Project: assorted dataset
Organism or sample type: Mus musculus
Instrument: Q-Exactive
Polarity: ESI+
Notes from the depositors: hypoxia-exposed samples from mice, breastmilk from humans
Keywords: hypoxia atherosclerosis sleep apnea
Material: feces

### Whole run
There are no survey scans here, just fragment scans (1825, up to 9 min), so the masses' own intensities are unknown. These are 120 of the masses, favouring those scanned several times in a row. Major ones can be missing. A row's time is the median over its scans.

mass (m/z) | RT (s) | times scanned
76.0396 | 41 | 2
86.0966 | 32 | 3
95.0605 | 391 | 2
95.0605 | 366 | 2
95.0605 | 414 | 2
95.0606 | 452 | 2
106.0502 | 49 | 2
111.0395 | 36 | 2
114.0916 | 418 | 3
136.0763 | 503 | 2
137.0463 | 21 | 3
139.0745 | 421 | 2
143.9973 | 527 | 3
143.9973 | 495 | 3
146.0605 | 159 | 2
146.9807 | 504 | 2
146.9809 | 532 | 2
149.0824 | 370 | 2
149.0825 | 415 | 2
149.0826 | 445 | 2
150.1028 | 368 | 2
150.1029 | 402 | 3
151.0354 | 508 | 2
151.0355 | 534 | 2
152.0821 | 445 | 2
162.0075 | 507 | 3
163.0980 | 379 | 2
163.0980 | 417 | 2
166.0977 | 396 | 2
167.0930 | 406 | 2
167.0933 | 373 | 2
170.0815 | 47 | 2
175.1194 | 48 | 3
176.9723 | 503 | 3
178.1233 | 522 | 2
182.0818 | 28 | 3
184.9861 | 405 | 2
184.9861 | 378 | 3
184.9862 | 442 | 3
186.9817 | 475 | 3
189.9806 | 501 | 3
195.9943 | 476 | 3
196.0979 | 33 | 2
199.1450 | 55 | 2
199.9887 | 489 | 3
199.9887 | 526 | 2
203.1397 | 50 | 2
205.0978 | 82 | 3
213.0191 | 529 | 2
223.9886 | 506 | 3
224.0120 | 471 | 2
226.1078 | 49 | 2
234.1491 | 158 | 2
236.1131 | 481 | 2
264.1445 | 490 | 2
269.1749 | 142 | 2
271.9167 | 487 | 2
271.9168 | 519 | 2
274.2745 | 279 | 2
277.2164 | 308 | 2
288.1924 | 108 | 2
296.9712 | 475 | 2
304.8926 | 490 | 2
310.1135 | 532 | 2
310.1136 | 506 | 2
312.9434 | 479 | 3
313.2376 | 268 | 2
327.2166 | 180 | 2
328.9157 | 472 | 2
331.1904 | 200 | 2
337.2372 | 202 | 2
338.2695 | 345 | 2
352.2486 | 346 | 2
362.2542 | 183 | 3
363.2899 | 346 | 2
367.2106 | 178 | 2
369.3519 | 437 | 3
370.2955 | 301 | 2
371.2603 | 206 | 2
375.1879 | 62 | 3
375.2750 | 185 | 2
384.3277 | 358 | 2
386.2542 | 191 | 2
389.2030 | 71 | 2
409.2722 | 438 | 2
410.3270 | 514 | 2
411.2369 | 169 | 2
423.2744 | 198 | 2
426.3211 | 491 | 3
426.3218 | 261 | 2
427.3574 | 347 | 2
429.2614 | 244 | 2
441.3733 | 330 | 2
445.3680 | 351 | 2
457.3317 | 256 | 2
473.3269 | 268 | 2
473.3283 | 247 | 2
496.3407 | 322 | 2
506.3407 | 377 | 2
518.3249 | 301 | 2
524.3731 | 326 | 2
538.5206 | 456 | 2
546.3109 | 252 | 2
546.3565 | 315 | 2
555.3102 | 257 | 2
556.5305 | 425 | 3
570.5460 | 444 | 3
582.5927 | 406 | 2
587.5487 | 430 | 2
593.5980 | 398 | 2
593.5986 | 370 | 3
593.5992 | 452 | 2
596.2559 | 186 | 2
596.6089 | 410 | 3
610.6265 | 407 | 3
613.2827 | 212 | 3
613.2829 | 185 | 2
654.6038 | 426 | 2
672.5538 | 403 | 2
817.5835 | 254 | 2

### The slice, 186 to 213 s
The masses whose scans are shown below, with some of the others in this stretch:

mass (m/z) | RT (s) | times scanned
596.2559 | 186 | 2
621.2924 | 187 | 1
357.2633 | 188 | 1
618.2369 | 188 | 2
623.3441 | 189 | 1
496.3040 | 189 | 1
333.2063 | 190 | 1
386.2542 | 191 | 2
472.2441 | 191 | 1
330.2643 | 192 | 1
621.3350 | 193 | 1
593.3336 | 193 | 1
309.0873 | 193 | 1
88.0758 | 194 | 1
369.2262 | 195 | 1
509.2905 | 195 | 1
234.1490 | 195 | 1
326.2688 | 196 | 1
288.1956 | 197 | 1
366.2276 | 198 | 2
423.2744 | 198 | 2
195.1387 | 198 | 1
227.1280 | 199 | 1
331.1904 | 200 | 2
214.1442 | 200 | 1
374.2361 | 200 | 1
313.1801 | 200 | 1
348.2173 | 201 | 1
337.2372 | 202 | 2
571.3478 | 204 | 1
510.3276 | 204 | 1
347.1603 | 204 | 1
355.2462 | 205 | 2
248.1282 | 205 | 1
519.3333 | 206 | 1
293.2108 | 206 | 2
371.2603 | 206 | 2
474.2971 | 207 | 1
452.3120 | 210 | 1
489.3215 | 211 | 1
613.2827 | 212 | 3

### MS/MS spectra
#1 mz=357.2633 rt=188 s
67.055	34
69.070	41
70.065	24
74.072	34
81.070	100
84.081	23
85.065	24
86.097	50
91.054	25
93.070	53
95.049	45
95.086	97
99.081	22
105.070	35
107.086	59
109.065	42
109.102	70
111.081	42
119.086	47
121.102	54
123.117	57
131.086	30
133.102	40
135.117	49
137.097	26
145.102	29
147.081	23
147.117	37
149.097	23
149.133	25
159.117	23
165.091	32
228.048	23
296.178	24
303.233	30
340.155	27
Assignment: Mass differences fit 3 H2O to 303.233. Fragments with one fitting formula: 159.117 C12H15+, 149.133 C11H17+, 149.097 C10H13O+, 147.117 C11H15+, 145.102 C11H13+, 137.097 C9H13O+, 135.117 C10H15+, 131.086 C10H11+, 123.117 C9H15+, 119.086 C9H11+, 111.081 C7H11O+, 109.102 C8H13+, 109.065 C7H9O+, 107.086 C8H11+, 105.070 C8H9+, 99.081 C6H11O+, 95.086 C7H11+, 95.049 C6H7O+, 93.070 C7H9+, 91.054 C7H7+, 86.097 C5H12N+, 85.065 C5H9O+, 84.081 C5H10N+, 81.070 C6H9+, 74.072 C2H8N3+, 70.065 C4H8N+, 69.070 C5H9+, 67.055 C5H7+. Commonly read as 91.054 (benzyl or tropylium), 86.097 (leucine or isoleucine immonium), 84.081 (lysine or pipecolate immonium), though other structures fit. No confident formula. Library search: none.

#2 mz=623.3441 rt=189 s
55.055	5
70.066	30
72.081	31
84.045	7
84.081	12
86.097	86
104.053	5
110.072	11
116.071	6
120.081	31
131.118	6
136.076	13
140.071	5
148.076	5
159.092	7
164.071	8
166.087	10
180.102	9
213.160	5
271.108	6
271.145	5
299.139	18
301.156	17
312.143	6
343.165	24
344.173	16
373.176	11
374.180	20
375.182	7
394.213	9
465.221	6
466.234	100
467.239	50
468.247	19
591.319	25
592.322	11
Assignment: Best ion formula, uncertain: C34H47N4O7+. This scan alone may not settle the call. (p = 0.73).
Fragment ions: 55.055 C4H7+ | 70.066 C4H8N+ | 72.081 C4H10N+ | 84.045 C4H6NO+ | 84.081 C5H10N+ | 86.097 C5H12N+ | 110.072 C5H8N3+ | 116.071 C5H10NO2+ | 120.081 C8H10N+ | 131.118 C6H15N2O+ | 136.076 C8H10NO+ | 140.071 C7H10NO2+ | 148.076 C9H10NO+ | 159.092 C10H11N2+ | 164.071 C9H10NO2+ | 166.087 C9H12NO2+ | 180.102 C10H14NO2+ | 213.160 C11H21N2O2+ | 271.108 C15H15N2O3+ | 271.145 C16H19N2O2+ | 299.139 C17H19N2O3+ | 301.156 C17H21N2O3+ | 343.165 C19H23N2O4+ | 344.173 C16H26NO7+ | 373.176 C20H25N2O5+ | 374.180 C15H26N4O7+• | 394.213 C23H28N3O3+ | 466.234 C26H32N3O5+ | 591.319 C33H43N4O6+ (CH4O lost)

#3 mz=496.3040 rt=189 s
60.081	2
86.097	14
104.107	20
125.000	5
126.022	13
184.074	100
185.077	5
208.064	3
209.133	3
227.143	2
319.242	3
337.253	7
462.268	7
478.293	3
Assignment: Likely formula C23H46NO8P ([M+H]+, ion C23H47NO8P+). (p = 0.96).
Fragment ions: 86.097 C5H12N+ | 104.107 C5H14NO+ | 125.000 C2H6O4P+ | 184.074 C5H15NO4P+

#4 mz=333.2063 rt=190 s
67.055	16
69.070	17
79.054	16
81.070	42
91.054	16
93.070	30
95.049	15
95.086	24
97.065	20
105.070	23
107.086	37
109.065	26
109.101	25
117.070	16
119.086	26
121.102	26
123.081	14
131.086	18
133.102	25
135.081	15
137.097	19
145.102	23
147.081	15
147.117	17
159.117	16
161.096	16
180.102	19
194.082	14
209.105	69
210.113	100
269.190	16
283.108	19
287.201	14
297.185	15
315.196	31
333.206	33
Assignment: Mass differences fit H2O to 315.196, 2 H2O to 297.185, CH2O2 to 287.201, CH2O2 + H2O to 269.190. Fragments with one fitting formula: 159.117 C12H15+, 147.117 C11H15+, 145.102 C11H13+, 137.097 C9H13O+, 135.081 C9H11O+, 131.086 C10H11+, 123.081 C8H11O+, 119.086 C9H11+, 117.070 C9H9+, 109.101 C8H13+, 109.065 C7H9O+, 107.086 C8H11+, 105.070 C8H9+, 97.065 C6H9O+, 95.086 C7H11+, 95.049 C6H7O+, 93.070 C7H9+, 91.054 C7H7+, 81.070 C6H9+, 79.054 C6H7+, 69.070 C5H9+, 67.055 C5H7+. Commonly read as 91.054 (benzyl or tropylium), though other structures fit. No confident formula. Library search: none.

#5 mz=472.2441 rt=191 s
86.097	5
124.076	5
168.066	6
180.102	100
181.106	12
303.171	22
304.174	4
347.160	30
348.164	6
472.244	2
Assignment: Best ion formula, uncertain: C25H34N3O6+. The call may need more than this one scan. (p = 0.64).
Fragment ions: 86.097 C5H12N+ | 124.076 C7H10NO+ | 168.066 C8H10NO3+ | 180.102 C10H14NO2+ | 303.171 C17H23N2O3+ | 347.160 C18H23N2O5+ | 472.244 C25H34N3O6+ precursor
Candidates for C25H33N3O6 [M+H]+, with the chance of each: O=C(C=Cc1ccc(O)c(O)c1)NCCCCNCCCNC(=O)CCc1ccc(O)c(O)c1, p=10% | NCCCCN(CCCNC(=O)CCc1ccc(O)c(O)c1)C(=O)C=Cc1ccc(O)c(O)c1 (in silico), p=3% | none of these, p=87%

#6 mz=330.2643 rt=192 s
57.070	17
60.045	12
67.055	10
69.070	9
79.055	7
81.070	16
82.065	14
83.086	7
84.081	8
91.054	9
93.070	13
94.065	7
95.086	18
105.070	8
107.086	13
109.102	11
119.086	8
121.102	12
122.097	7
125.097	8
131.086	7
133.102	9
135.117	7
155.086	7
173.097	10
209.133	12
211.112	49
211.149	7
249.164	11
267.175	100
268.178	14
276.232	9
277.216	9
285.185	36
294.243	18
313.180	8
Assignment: Best ion formula, uncertain: C18H36NO4+. Much of the strong signal is not assigned to this ion.

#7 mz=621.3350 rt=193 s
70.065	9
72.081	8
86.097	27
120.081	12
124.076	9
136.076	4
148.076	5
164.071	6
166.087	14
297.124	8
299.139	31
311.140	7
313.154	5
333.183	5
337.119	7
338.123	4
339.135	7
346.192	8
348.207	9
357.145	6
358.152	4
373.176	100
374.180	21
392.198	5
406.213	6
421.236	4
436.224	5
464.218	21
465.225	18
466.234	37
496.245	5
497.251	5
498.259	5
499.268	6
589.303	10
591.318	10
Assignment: Fragments with one fitting formula: 124.076 C7H10NO+, 120.081 C8H10N+, 86.097 C5H12N+, 72.081 C4H10N+, 70.065 C4H8N+. Commonly read as 86.097 (leucine or isoleucine immonium), though other structures fit. No confident formula. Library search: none.

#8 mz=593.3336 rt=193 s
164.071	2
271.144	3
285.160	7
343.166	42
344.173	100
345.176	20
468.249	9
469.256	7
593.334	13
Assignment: Likely formula C33H44N4O6 ([M+H]+, ion C33H45N4O6+). (p = 0.74).
Fragment ions: 285.160 C17H21N2O2+ | 343.166 C19H23N2O4+ | 344.173 C19H24N2O4+• | 468.249 C26H34N3O5+ | 593.334 C33H45N4O6+ precursor
Candidates for C33H44N4O6 [M+H]+, with the chance of each: CCC1=C(C)C(Cc2[nH]c(C=C3N=C(CC4NC(=O)C(C)C4CC)C(C)=C3CCC(=O)O)c(CCC(=O)O)c2C)NC1=O (in silico), p=16% | none of these, p=84%

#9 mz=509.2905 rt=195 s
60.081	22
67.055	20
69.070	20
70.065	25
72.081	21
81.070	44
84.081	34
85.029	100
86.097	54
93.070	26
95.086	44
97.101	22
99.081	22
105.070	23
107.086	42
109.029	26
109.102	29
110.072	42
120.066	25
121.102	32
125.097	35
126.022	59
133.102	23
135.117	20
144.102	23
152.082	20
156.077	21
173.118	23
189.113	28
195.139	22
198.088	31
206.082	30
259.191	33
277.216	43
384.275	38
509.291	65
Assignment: Likely formula C23H44N2O8S ([M+H]+, ion C23H45N2O8S+). (p = 0.88). Likely class: Fatty Acyls. This scan alone may not settle the call.
Fragment ions: 60.081 C3H10N+ | 67.055 C5H7+ | 69.070 C5H9+ | 70.065 C4H8N+ | 72.081 C4H10N+ | 81.070 C6H9+ | 84.081 C5H10N+ | 85.029 C4H5O2+ | 86.097 C5H12N+ | 93.070 C7H9+ | 95.086 C7H11+ | 97.101 C7H13+ | 99.081 C6H11O+ | 105.070 C8H9+ | 107.086 C8H11+ | 109.029 C6H5O2+ | 109.102 C8H13+ | 120.066 C4H10NO3+ | 125.097 C8H13O+ | 126.022 C2H8NO3S+ | 135.117 C10H15+ | 144.102 C7H14NO2+ | 173.118 C9H17O3+ | 189.113 C9H17O4+ | 195.139 C12H19O2+ | 206.082 C11H12NO3+ | 259.191 C14H27O4+ | 277.216 C18H29O2+ | 384.275 C21H38NO5+ | 509.291 C23H45N2O8S+ precursor
Candidates for C23H44N2O8S [M+H]+, with the chance of each: C[N+](C)(C)CC(CC(=O)[O-])OC(=O)CCCCCCCCCCCCC(=O)NCCS(=O)(=O)O (in silico), p=18% | none of these, p=82%

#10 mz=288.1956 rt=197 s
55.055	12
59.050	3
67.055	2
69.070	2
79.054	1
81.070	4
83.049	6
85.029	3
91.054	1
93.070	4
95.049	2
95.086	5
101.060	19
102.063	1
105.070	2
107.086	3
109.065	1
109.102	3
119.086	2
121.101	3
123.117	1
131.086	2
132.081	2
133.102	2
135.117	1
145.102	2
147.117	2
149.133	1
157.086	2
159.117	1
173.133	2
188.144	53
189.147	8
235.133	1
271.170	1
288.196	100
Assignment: Best ion formula, uncertain: C18H26NO2+. (p = 0.78).
Fragment ions: 55.055 C4H7+ | 59.050 C3H7O+ | 81.070 C6H9+ | 83.049 C5H7O+ | 85.029 C4H5O2+ | 93.070 C7H9+ | 95.049 C6H7O+ | 95.086 C7H11+ | 101.060 C5H9O2+ | 105.070 C8H9+ | 107.086 C8H11+ | 109.102 C8H13+ | 147.117 C11H15+ | 188.144 C13H18N+ | 288.196 C18H26NO2+ precursor

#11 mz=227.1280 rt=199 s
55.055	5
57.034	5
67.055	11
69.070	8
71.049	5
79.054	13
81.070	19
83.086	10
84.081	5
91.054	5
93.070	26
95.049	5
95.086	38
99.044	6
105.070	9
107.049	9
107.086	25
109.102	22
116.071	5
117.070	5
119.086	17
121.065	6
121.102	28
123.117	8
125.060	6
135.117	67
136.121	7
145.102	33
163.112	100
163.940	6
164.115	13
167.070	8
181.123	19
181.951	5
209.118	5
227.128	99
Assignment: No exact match. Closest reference: Dodecanedioic acid, O=C(O)CCCCCCCCCCC(=O)O ([M+H]+ 231.1591), shifted by -4.0313 (-H4). 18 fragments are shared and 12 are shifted. Likely C12H18O4, observed as [M+H]+. The scaffold is a hypothesis.
Fragment ions: 55.055 C4H7+ | 57.034 C3H5O+ | 67.055 C5H7+ | 69.070 C5H9+ | 71.049 C4H7O+ | 79.054 C6H7+ | 81.070 C6H9+ | 83.086 C6H11+ | 91.054 C7H7+ | 93.070 C7H9+ | 95.049 C6H7O+ | 95.086 C7H11+ | 105.070 C8H9+ | 107.049 C7H7O+ | 107.086 C8H11+ | 109.102 C8H13+ | 117.070 C9H9+ | 119.086 C9H11+ | 121.065 C8H9O+ | 123.117 C9H15+ | 125.060 C7H9O2+ | 135.117 C10H15+ (C2H4O4 lost) | 145.102 C11H13+ | 163.112 C11H15O+ (CH2O2 + H2O lost) | 181.123 C11H17O2+ (CH2O2 lost) | 209.118 C12H17O3+ (H2O lost) | 227.128 C12H19O4+ precursor

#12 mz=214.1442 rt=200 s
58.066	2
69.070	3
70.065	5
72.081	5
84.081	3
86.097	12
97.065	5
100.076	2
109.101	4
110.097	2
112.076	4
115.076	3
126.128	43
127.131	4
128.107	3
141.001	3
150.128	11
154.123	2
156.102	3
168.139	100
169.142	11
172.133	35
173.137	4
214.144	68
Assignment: Likely formula C11H19NO3 ([M+H]+, ion C11H20NO3+). (p = 0.97).
Fragment ions: 70.065 C4H8N+ | 72.081 C4H10N+ | 86.097 C5H12N+ | 97.065 C6H9O+ | 112.076 C6H10NO+ | 126.128 C8H16N+ (C3H4O3 lost) | 150.128 C10H16N+ (CH2O2 + H2O lost) | 168.139 C10H18NO+ (CH2O2 lost) | 172.133 C9H18NO2+ (C2H2O lost) | 214.144 C11H20NO3+ precursor
Candidates for C11H19NO3 [M+H]+, with the chance of each: 4-methyl-2-[[(Z)-4-oxopent-2-en-2-yl]amino]pentanoic acid, CC(=O)C=C(C)NC(CC(C)C)C(=O)O, p=30% | CCC(C)C(NC(C)=CC(C)=O)C(=O)O (in silico), p=3% | none of these, p=67%

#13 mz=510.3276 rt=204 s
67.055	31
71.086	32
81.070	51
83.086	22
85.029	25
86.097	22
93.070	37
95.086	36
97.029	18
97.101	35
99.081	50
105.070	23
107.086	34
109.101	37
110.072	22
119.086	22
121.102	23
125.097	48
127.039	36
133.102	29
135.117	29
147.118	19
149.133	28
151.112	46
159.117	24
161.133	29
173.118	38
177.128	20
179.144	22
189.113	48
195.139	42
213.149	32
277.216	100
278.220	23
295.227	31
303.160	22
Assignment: Composition C24H48NO10+; not identified further. (p = 0.90).
Fragment ions: 67.055 C5H7+ | 71.086 C5H11+ | 81.070 C6H9+ | 83.086 C6H11+ | 85.029 C4H5O2+ | 93.070 C7H9+ | 95.086 C7H11+ | 97.029 C5H5O2+ | 97.101 C7H13+ | 99.081 C6H11O+ | 105.070 C8H9+ | 107.086 C8H11+ | 109.101 C8H13+ | 119.086 C9H11+ | 125.097 C8H13O+ | 127.039 C6H7O3+ | 135.117 C10H15+ | 147.118 C11H15+ | 149.133 C11H17+ | 151.112 C10H15O+ | 159.117 C12H15+ | 161.133 C12H17+ | 173.118 C9H17O3+ | 177.128 C12H17O+ | 179.144 C12H19O+ | 189.113 C9H17O4+ | 195.139 C12H19O2+ | 213.149 C12H21O3+ | 277.216 C18H29O2+

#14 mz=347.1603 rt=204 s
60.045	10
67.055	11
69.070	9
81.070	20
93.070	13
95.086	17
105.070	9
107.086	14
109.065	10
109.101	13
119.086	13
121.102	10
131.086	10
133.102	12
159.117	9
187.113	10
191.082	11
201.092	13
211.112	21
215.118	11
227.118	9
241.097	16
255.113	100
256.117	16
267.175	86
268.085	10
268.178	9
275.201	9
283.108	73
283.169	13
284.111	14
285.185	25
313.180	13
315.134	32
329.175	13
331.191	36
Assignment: Best ion formula, uncertain: C18H23N2O5+. This scan alone may not settle the call. (p = 0.82).
Fragment ions: 60.045 C2H6NO+ | 67.055 C5H7+ | 69.070 C5H9+ | 81.070 C6H9+ | 93.070 C7H9+ | 95.086 C7H11+ | 105.070 C8H9+ | 107.086 C8H11+ | 109.065 C7H9O+ | 109.101 C8H13+ | 119.086 C9H11+ | 131.086 C10H11+ | 159.117 C12H15+ | 187.113 C13H15O+ | 191.082 C10H11N2O2+ | 201.092 C13H13O2+ | 211.112 C15H15O+ | 215.118 C13H15N2O+ | 227.118 C14H15N2O+ | 241.097 C14H13N2O2+ | 255.113 C15H15N2O2+ (C3H8O3 lost) | 268.085 C15H12N2O3+• | 283.108 C16H15N2O3+ | 315.134 C17H19N2O4+ (CH4O lost)

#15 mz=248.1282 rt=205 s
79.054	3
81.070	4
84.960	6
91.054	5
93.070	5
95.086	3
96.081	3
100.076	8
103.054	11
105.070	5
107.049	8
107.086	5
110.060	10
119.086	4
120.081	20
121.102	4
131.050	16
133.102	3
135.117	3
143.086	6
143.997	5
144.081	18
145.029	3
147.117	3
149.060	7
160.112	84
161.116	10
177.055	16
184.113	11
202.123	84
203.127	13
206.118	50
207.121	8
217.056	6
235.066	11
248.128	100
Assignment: Likely formula C14H17NO3 ([M+H]+, ion C14H18NO3+). (p = 0.95).
Fragment ions: 81.070 C6H9+ | 91.054 C7H7+ | 93.070 C7H9+ | 95.086 C7H11+ | 96.081 C6H10N+ | 100.076 C5H10NO+ | 103.054 C8H7+ | 105.070 C8H9+ | 107.049 C7H7O+ | 107.086 C8H11+ | 110.060 C6H8NO+ | 119.086 C9H11+ | 120.081 C8H10N+ | 131.050 C9H7O+ | 143.086 C11H11+ | 144.081 C10H10N+ | 149.060 C9H9O2+ (C5H9NO lost) | 160.112 C11H14N+ (C3H4O3 lost) | 177.055 C10H9O3+ (C4H9N lost) | 184.113 C13H14N+ (CH2O2 + H2O lost) | 202.123 C13H16NO+ (CH2O2 lost) | 206.118 C12H16NO2+ (C2H2O lost) | 248.128 C14H18NO3+ precursor
Candidates for C14H17NO3 [M+H]+, with the chance of each: 2-(4-oxopent-2-en-2-ylamino)-3-phenylpropanoic acid, CC(=O)C=C(C)NC(Cc1ccccc1)C(=O)O, p=44% | none of these, p=56%

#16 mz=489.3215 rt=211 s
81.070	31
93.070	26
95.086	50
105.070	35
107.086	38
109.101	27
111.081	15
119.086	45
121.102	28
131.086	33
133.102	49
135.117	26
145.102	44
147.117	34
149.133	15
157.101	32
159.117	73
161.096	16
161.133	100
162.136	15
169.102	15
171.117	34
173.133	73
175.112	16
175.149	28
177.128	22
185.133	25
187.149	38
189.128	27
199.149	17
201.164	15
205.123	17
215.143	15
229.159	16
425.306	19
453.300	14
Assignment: Level 4: C29H45O6+.
Fragment ions: 81.070 C6H9+ | 93.070 C7H9+ | 95.086 C7H11+ | 105.070 C8H9+ | 107.086 C8H11+ | 109.101 C8H13+ | 111.081 C7H11O+ | 119.086 C9H11+ | 131.086 C10H11+ | 135.117 C10H15+ | 145.102 C11H13+ | 147.117 C11H15+ | 149.133 C11H17+ | 157.101 C12H13+ | 159.117 C12H15+ | 161.096 C11H13O+ | 161.133 C12H17+ | 169.102 C13H13+ | 171.117 C13H15+ | 173.133 C13H17+ | 175.112 C12H15O+ | 175.149 C13H19+ | 177.128 C12H17O+ | 185.133 C14H17+ | 187.149 C14H19+ | 189.128 C13H17O+ | 199.149 C15H19+ | 201.164 C15H21+ | 205.123 C13H17O2+ | 215.143 C15H19O+ | 229.159 C16H21O+ | 425.306 C28H41O3+ (CH2O2 + H2O lost) | 453.300 C29H41O4+ (2 H2O lost)

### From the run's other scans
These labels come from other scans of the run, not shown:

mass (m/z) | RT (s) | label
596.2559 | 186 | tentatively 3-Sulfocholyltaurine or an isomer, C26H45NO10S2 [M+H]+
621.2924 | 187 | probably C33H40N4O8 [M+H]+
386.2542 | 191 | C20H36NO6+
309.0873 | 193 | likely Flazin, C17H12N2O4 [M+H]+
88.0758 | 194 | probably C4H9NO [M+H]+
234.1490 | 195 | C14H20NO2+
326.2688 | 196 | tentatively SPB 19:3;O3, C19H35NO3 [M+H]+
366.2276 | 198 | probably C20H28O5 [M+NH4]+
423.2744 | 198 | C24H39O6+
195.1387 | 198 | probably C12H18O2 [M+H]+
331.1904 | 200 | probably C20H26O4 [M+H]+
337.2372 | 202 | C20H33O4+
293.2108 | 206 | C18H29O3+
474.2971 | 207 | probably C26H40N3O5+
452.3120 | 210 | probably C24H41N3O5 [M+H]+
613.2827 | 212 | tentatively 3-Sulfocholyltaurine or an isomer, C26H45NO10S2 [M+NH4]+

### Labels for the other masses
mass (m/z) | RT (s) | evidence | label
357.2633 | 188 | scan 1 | not assigned
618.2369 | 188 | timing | probably [M+Na]+ of the molecule that gives 596.2559 (tentatively 3-Sulfocholyltaurine or an isomer)
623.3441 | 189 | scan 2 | tentatively C34H47N4O7+
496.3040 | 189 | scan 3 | probably C23H46NO8P [M+H]+
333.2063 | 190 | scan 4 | not assigned
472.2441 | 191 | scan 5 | tentatively C25H34N3O6+
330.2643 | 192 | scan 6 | tentatively C18H36NO4+ (the spectrum may be mixed)
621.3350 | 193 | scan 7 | not assigned
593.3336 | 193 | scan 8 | probably C33H44N4O6 [M+H]+
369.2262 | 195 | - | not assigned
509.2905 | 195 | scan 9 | probably C23H44N2O8S [M+H]+
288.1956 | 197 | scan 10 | tentatively C18H26NO2+
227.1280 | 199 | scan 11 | probably C12H18O4 [M+H]+
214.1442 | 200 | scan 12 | probably C11H19NO3 [M+H]+
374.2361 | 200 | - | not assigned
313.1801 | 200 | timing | probably [M+H-H2O]+ of the molecule that gives 331.1904 (C20H26O4)
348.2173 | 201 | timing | probably [M+NH4]+ of the molecule that gives 331.1904 (C20H26O4)
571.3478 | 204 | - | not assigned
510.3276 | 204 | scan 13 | C24H48NO10+
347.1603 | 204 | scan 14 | tentatively C18H23N2O5+
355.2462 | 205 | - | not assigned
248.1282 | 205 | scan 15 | probably C14H17NO3 [M+H]+
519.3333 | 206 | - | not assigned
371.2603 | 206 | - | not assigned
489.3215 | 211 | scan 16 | C29H45O6+

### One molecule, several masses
- At 186 s, 2 masses probably come from one molecule, tentatively 3-Sulfocholyltaurine or an isomer (C26H45NO10S2): 596.2559 [M+H]+ and 618.2369 [M+Na]+.
- At 200 s, 3 masses probably come from one molecule, C20H26O4: 331.1904 [M+H]+, 348.2173 [M+NH4]+ and 313.1801 [M+H-H2O]+.